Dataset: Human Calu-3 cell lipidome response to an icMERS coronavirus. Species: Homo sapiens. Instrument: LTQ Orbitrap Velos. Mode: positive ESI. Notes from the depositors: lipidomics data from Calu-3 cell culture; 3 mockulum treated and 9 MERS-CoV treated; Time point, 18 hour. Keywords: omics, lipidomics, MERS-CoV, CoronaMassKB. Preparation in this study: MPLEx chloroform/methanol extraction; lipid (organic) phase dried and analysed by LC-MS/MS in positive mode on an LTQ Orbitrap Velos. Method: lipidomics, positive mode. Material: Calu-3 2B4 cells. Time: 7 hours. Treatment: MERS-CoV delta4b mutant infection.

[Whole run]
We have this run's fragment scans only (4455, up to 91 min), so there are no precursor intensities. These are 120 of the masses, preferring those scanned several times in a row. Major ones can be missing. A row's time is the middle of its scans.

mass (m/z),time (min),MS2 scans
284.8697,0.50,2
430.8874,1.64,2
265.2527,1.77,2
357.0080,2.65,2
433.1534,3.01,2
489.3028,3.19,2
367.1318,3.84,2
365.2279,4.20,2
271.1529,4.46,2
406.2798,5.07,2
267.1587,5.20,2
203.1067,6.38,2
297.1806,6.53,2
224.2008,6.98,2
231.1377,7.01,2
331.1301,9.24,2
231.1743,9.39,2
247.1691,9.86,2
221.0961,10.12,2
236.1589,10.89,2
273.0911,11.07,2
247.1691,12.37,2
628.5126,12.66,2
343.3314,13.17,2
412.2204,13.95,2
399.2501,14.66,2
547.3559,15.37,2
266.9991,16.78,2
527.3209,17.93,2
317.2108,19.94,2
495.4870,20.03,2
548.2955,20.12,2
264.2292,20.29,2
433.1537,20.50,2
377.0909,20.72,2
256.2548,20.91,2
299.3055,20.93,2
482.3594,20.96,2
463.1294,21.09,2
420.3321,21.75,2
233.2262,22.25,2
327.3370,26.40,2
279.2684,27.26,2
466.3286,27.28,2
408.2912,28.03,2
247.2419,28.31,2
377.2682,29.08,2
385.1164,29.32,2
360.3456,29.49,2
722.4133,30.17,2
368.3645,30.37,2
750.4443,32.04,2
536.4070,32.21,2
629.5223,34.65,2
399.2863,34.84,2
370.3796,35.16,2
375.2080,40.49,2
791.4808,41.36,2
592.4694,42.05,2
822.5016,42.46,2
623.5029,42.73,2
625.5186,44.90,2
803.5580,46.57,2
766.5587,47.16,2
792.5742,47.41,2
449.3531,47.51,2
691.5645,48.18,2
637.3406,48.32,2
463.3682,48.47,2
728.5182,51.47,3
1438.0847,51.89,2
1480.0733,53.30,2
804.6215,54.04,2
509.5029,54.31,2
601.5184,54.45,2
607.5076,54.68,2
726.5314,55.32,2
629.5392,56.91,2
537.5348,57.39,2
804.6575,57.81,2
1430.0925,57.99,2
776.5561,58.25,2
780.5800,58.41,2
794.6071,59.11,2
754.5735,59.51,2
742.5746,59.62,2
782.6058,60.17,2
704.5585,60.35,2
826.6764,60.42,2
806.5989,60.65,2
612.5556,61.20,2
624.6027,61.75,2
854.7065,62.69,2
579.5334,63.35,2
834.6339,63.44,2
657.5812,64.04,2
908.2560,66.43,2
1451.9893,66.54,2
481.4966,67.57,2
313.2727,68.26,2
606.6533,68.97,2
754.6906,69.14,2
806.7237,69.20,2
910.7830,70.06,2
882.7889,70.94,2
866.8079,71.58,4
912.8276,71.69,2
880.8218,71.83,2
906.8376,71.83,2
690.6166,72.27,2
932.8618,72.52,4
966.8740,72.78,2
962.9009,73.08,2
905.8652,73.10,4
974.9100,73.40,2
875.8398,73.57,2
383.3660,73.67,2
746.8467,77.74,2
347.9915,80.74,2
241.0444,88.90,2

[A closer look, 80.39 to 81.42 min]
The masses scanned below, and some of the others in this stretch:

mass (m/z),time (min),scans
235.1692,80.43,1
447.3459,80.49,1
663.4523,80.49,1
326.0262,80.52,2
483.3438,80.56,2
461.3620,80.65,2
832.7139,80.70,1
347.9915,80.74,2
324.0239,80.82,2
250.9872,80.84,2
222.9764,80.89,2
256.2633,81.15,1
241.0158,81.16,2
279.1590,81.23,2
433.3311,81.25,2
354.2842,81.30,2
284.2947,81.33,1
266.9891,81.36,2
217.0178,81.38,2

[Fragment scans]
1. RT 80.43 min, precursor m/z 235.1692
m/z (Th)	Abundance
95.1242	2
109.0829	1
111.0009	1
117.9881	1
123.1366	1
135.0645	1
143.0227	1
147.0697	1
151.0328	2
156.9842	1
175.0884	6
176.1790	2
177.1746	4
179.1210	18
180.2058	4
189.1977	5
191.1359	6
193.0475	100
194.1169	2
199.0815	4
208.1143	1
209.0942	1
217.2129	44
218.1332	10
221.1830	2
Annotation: Tentative composition C15H23O2+. A better scan would help confirm this. Much of the strong signal is not assigned to this ion.

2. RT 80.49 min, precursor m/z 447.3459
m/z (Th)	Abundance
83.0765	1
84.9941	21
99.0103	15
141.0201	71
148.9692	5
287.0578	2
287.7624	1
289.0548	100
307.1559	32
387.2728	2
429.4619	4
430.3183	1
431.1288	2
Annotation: Tentative composition C28H47O4+. A better scan would help confirm this. Much of the strong signal is not assigned to this ion.

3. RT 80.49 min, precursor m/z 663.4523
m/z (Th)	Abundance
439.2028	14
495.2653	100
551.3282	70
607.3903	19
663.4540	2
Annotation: [M+H]+ of C42H63O4P; best candidate, uncertain: Tris(2,4-di-tert-butylphenyl)phosphate, CC(C)(C)c1ccc(OP(=O)(Oc2ccc(C(C)(C)C)cc2C(C)(C)C)Oc2ccc(C(C)(C)C)cc2C(C)(C)C)c(C(C)(C)C)c1. Confidence 0.54. Class: Organic phosphoric acids and derivatives.
Fragment ions: m/z 439.2028 C26H32O4P+ | m/z 495.2653 C30H40O4P+ | m/z 551.3282 C34H48O4P+ | m/z 607.3903 C38H56O4P+ loss of C4H8 | m/z 663.4540 precursor
Structure candidates for C42H63O4P [M+H]+, most likely first: 0.54 Tris(2,4-di-tert-butylphenyl)phosphate, CC(C)(C)c1ccc(OP(=O)(Oc2ccc(C(C)(C)C)cc2C(C)(C)C)Oc2ccc(C(C)(C)C)cc2C(C)(C)C)c(C(C)(C)C)c1 | 0.04 tris(3,5-ditert-butylphenyl) phosphate, CC(C)(C)c1cc(OP(=O)(Oc2cc(C(C)(C)C)cc(C(C)(C)C)c2)Oc2cc(C(C)(C)C)cc(C(C)(C)C)c2)cc(C(C)(C)C)c1 | 0.42 none of these

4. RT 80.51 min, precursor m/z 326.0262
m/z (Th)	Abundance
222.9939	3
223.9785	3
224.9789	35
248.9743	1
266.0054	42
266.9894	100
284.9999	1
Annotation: Losses from the precursor: C2H4O2 to 266.0054. Ranked ion formulas (unconfirmed): C12H12N3O4S2+, score 0.71; C14H7F3NO5+, score 0.29. The first would be C12H11N3O4S2 as [M+H]+. Assuming C12H12N3O4S2+: assigned product ions: 266.9894 C10H7N2O3S2+, 266.0054 C10H8N3O2S2+, 224.9789 C8H5N2O2S2+.

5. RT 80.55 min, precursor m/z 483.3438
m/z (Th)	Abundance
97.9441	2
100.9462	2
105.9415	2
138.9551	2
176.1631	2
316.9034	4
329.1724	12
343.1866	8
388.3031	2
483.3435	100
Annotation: Tentative composition C29H48NaO4+. Another ion of the same compound would help confirm this. Confidence 0.70.
Fragment ions: m/z 329.1724 C18H26NaO4+ | m/z 343.1866 C19H28NaO4+ | m/z 483.3435 precursor

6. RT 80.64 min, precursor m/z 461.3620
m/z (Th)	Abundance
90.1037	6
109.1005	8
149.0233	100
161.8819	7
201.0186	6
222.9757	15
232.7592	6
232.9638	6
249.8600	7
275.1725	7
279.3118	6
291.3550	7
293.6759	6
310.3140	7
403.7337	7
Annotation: Ion C29H49O4+, likely [M+H]+ of C29H48O4; structure open. Confidence 0.80. Class: Benzene and substituted derivatives. A better scan would help confirm this.
Fragment ions: m/z 109.1005 C8H13+ | m/z 149.0233 C8H5O3+
Structure candidates for C29H48O4 [M+H]+, most likely first: 0.12 1-O-decyl 2-O-undecyl benzene-1,2-dicarboxylate, CCCCCCCCCCCOC(=O)c1ccccc1C(=O)OCCCCCCCCCC | 0.04 2-henicosoxycarbonylbenzoic acid, CCCCCCCCCCCCCCCCCCCCCOC(=O)c1ccccc1C(=O)O | 0.03 1-O-octyl 2-O-tridecyl benzene-1,2-dicarboxylate, CCCCCCCCCCCCCOC(=O)c1ccccc1C(=O)OCCCCCCCC | 0.81 none of these

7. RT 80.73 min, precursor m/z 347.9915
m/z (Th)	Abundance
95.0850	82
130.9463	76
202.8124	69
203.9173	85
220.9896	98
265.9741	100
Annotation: Reads as inorganic or metal-containing ion. Confidence 0.65.

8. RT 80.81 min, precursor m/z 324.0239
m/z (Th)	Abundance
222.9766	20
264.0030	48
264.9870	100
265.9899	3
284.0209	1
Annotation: Losses from the precursor: C2H4O2 to 264.0030. Ranked ion formulas (unconfirmed): C8H16KNO8P+, score 0.26.

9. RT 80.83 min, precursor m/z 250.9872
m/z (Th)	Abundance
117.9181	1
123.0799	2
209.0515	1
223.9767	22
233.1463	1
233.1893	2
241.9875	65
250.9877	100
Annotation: Reads as inorganic or metal-containing ion. Confidence 0.80.

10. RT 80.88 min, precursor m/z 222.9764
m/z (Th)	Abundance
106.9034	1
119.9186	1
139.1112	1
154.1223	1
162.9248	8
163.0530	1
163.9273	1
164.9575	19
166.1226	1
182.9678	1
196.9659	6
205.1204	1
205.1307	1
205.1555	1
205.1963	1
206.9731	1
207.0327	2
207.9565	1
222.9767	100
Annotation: Reads as inorganic or metal-containing ion. Confidence 0.80.

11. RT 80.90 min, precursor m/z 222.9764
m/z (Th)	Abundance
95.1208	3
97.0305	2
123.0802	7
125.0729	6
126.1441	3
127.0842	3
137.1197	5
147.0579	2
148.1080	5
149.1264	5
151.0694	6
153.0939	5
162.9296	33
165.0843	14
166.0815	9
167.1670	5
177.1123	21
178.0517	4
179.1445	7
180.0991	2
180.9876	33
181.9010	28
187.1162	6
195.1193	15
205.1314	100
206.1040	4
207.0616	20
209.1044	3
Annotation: Reads as inorganic or metal-containing ion. A better scan would help confirm this. Confidence 0.78.

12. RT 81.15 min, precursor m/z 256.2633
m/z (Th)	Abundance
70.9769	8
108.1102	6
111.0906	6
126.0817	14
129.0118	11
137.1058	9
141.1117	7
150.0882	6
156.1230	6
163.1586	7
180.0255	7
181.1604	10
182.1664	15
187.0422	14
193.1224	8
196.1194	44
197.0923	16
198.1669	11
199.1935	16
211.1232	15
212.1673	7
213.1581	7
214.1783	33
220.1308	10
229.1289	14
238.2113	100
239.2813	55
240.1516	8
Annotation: Tentative composition C16H34NO+.

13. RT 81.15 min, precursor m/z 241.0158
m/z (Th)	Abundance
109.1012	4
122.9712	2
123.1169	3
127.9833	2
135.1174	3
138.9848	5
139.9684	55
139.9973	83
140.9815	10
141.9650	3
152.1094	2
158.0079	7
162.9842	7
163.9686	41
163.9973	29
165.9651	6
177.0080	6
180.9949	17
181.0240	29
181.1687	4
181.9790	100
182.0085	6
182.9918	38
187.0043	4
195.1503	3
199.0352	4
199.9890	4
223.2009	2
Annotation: Likely calcium adduct ion: CaC4H13N2O5S+. Confidence 0.69.

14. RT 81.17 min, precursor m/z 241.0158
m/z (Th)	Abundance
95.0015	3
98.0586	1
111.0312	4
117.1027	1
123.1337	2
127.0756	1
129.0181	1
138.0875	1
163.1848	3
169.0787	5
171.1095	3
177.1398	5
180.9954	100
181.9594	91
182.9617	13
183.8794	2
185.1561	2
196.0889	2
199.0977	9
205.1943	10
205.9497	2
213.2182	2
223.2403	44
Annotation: Reads as inorganic or metal-containing ion. A better scan would help confirm this. Confidence 0.78.

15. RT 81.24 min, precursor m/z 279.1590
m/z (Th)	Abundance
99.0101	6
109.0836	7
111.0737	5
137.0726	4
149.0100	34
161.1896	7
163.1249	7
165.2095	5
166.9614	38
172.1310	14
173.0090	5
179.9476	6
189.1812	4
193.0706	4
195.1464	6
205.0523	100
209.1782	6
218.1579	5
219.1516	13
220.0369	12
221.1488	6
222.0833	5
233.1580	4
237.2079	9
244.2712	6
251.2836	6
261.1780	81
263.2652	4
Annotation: Ion formula C16H23O4+; adduct and structure open. A better scan would help confirm this. Much of the strong signal is not assigned to this ion.

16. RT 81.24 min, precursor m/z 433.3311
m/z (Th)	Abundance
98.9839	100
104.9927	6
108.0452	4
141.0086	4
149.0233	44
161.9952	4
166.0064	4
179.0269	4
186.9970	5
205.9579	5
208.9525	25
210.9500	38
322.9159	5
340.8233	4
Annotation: Tentative composition C27H45O4+. A better scan would help confirm this. Much of the strong signal is not assigned to this ion.

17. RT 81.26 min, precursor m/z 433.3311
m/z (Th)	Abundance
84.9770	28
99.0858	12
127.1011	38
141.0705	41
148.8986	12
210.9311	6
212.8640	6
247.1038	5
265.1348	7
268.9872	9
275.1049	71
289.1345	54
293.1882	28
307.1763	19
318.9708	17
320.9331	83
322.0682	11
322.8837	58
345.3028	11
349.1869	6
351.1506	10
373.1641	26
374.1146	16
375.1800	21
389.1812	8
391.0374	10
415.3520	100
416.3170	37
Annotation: Tentative composition C27H45O4+. A better scan would help confirm this. Much of the strong signal is not assigned to this ion.

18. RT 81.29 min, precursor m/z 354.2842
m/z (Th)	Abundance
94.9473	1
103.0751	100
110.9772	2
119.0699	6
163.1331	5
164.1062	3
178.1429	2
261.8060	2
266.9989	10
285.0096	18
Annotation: Tentative composition C17H40NO6+. Confidence 0.68.
Fragment ions: m/z 103.0751 C5H11O2+ | m/z 119.0699 C5H11O3+ | m/z 163.1331 C8H19O3+
Structure candidates for C17H36O6 [M+NH4]+, most likely first: 0.47 CCCCOCCOCCOCOCCOCCOCCCC | 0.53 none of these

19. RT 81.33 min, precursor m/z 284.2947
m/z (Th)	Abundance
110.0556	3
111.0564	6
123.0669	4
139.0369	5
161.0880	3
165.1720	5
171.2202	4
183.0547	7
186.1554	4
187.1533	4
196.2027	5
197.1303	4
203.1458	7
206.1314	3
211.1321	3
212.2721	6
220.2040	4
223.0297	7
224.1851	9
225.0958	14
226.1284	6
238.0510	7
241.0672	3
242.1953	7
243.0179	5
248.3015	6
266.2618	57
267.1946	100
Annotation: Tentative composition C18H38NO+.

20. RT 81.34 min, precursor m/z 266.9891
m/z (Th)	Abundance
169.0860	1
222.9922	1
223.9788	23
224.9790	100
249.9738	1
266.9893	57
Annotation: Reads as inorganic or metal-containing ion. Confidence 0.80.

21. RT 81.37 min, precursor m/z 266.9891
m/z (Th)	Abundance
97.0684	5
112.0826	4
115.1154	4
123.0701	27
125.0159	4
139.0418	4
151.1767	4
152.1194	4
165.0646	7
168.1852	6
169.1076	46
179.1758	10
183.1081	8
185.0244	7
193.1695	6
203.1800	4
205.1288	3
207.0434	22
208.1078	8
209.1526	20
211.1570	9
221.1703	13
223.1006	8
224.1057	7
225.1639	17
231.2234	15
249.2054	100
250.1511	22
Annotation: Reads as inorganic or metal-containing ion. A better scan would help confirm this. Confidence 0.78.

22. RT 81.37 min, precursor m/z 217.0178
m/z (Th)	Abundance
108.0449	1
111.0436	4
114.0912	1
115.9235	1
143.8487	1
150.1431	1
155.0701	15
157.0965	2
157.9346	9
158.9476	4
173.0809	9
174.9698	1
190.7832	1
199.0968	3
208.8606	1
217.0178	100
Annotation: No annotation.

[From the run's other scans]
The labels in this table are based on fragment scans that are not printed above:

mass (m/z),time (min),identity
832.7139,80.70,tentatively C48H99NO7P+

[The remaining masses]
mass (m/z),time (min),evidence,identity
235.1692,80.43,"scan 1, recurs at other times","tentatively C15H23O2+ (the spectrum may be mixed) (perhaps background, or a peak's tail)"
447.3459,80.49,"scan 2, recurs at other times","tentatively C28H47O4+ (the spectrum may be mixed) (perhaps background, or a peak's tail)"
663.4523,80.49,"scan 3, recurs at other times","tentatively Tris(2,4-di-tert-butylphenyl)phosphate, C42H63O4P [M+H]+, usually a lab contaminant (perhaps background, or a peak's tail)"
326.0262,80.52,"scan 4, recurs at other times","not assigned (perhaps background, or a peak's tail)"
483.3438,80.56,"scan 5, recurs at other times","tentatively C29H48NaO4+ (perhaps background, or a peak's tail)"
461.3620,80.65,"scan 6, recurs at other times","probably C29H48O4 [M+H]+ (perhaps background, or a peak's tail)"
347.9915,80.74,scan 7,probably an inorganic or metal-containing ion
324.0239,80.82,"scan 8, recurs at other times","not assigned (perhaps background, or a peak's tail)"
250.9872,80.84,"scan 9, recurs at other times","probably an inorganic or metal-containing ion (perhaps background, or a peak's tail)"
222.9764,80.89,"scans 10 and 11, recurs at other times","probably an inorganic or metal-containing ion (perhaps background, or a peak's tail)"
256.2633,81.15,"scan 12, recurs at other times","tentatively C16H34NO+ (perhaps background, or a peak's tail)"
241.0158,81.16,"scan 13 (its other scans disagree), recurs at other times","probably a calcium adduct ion (perhaps background, or a peak's tail)"
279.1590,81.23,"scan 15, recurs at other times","probably C16H23O4+ (the spectrum may be mixed) (perhaps background, or a peak's tail)"
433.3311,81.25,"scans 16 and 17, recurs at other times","tentatively C27H45O4+ (the spectrum may be mixed) (perhaps background, or a peak's tail)"
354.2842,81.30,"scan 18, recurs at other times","tentatively C17H40NO6+ (perhaps background, or a peak's tail)"
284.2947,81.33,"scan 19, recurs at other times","tentatively C18H38NO+ (perhaps background, or a peak's tail)"
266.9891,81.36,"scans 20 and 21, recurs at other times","probably an inorganic or metal-containing ion (perhaps background, or a peak's tail)"
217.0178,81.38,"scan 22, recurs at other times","not assigned (perhaps background, or a peak's tail)"